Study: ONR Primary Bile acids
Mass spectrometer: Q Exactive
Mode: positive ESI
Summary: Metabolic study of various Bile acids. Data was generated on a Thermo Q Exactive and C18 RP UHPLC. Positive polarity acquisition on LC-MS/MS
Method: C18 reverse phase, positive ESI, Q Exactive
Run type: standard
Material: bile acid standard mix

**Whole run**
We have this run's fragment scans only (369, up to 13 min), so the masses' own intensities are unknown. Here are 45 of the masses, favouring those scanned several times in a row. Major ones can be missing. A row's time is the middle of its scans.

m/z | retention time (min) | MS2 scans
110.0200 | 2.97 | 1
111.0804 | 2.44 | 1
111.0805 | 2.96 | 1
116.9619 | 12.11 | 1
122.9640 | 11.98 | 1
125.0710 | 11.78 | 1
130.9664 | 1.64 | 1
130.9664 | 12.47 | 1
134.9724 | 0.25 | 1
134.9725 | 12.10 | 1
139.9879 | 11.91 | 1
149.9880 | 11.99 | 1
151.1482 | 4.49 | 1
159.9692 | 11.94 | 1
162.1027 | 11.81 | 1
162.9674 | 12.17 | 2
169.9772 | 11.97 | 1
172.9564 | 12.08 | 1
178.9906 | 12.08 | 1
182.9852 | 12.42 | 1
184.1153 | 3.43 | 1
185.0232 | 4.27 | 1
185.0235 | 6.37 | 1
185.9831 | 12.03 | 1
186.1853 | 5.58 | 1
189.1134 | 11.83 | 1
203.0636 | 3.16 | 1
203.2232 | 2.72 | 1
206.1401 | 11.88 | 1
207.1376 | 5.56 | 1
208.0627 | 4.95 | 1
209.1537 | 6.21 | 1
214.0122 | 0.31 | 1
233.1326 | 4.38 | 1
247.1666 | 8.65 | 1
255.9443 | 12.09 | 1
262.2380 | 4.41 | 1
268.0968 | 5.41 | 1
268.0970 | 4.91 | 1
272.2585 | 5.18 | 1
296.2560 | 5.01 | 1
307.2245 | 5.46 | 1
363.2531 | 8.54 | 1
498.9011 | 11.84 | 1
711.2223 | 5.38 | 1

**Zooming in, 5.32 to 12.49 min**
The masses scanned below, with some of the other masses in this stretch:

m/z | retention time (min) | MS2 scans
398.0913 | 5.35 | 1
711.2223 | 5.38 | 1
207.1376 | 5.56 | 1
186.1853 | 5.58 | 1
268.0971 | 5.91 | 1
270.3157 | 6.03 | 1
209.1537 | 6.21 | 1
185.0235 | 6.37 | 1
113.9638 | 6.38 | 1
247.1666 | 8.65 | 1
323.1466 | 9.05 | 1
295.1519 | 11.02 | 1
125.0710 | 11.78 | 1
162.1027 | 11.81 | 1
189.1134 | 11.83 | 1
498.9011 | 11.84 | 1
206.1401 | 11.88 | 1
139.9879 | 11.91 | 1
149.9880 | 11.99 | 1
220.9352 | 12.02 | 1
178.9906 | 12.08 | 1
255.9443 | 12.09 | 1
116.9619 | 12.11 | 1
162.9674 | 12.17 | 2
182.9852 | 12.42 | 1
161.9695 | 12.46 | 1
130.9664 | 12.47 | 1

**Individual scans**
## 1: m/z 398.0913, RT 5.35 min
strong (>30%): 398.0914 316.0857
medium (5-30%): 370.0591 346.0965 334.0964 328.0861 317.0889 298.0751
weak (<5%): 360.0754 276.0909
Precursor loses C2H4 to 370.0591. Ranked ion formulas (unconfirmed): C17H20NO8S+ 0.52. If C17H20NO8S+: assigned ions: 370.0591 C15H16NO8S+, 360.0754 C14H18NO8S+, 328.0861 C14H18NO6S+, 316.0857 C13H18NO6S+, 298.0751 C13H16NO5S+. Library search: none.

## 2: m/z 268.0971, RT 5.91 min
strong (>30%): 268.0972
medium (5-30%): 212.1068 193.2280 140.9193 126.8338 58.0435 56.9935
Ion formula probably C16H14NO3+.

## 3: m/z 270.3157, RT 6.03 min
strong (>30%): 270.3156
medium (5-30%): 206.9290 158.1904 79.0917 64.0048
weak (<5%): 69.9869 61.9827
Ion formula probably C18H40N+.

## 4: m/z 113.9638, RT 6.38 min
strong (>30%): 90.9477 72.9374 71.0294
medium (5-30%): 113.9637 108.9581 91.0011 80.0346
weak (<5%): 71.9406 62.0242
Likely iron adduct ion: FeC2H4NO+. Confidence 0.97.

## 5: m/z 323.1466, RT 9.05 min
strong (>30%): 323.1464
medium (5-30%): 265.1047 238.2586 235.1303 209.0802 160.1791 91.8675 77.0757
Ion C15H24NaO6+, likely [M+Na]+ of C15H24O6; structure open. Confidence 0.74.
Peak formulas, by exact mass:
  209.0802 = C11H13O4+
  235.1303 = C12H20NaO3+ (loss of C3H4O3)
  265.1047 = C12H18NaO5+ (loss of C3H6O)
  323.1464 = precursor

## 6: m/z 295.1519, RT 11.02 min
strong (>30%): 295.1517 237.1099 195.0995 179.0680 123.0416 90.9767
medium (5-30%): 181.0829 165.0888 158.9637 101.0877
Ion formula probably C14H24NaO5+. Confidence 0.58.
Peak formulas, by exact mass:
  123.0416 = C5H8NaO2+
  165.0888 = C8H14NaO2+
  179.0680 = C8H12NaO3+
  181.0829 = C8H14NaO3+
  195.0995 = C9H16NaO3+
  237.1099 = C11H18NaO4+ (loss of C3H6O)
  295.1517 = precursor

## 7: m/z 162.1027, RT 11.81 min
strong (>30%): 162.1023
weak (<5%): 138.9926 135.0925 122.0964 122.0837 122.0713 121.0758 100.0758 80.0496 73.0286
Ion formula probably C9H12N3+. Confidence 0.56.
Peak formulas, by exact mass:
  80.0496 = C5H6N+ (loss of C4H6N2)
  121.0758 = C7H9N2+ (loss of C2H3N)
  122.0713 = C6H8N3+ (loss of C3H4)
  122.0837 = C7H10N2+•
  122.0964 = C8H12N+ (loss of CN2)
  135.0925 = C8H11N2+ (loss of HCN)
  162.1023 = precursor

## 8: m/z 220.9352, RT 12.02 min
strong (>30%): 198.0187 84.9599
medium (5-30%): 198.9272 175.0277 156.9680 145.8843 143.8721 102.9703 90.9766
Reads as inorganic or metal-containing ion. Confidence 0.80.

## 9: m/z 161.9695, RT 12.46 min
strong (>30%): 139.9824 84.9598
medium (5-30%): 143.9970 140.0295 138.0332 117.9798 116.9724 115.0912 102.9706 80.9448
Reads as inorganic or metal-containing ion. Confidence 0.80.

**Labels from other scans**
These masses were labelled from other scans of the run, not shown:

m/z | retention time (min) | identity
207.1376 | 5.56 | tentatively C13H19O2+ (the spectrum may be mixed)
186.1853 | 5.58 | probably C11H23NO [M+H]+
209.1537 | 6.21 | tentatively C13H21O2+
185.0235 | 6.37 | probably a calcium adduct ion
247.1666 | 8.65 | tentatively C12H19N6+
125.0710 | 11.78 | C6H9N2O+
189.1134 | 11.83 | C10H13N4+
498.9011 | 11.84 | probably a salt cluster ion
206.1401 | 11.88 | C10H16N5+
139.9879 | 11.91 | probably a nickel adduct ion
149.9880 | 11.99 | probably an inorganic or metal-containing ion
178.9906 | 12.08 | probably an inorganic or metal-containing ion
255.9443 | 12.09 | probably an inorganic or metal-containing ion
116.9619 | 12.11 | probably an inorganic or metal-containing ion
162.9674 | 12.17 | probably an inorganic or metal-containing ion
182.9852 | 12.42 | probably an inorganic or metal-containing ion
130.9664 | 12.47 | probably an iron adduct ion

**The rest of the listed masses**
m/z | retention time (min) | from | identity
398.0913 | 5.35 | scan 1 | unknown
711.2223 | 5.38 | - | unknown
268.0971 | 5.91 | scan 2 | tentatively C16H14NO3+
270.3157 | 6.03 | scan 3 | tentatively C18H40N+
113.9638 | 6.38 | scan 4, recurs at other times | probably an iron adduct ion (perhaps background, or a peak's tail)
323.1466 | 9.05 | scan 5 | probably C15H24O6 [M+Na]+
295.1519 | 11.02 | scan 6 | tentatively C14H24NaO5+
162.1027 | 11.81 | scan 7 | tentatively C9H12N3+
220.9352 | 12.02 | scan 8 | probably an inorganic or metal-containing ion
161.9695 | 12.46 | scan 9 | probably an inorganic or metal-containing ion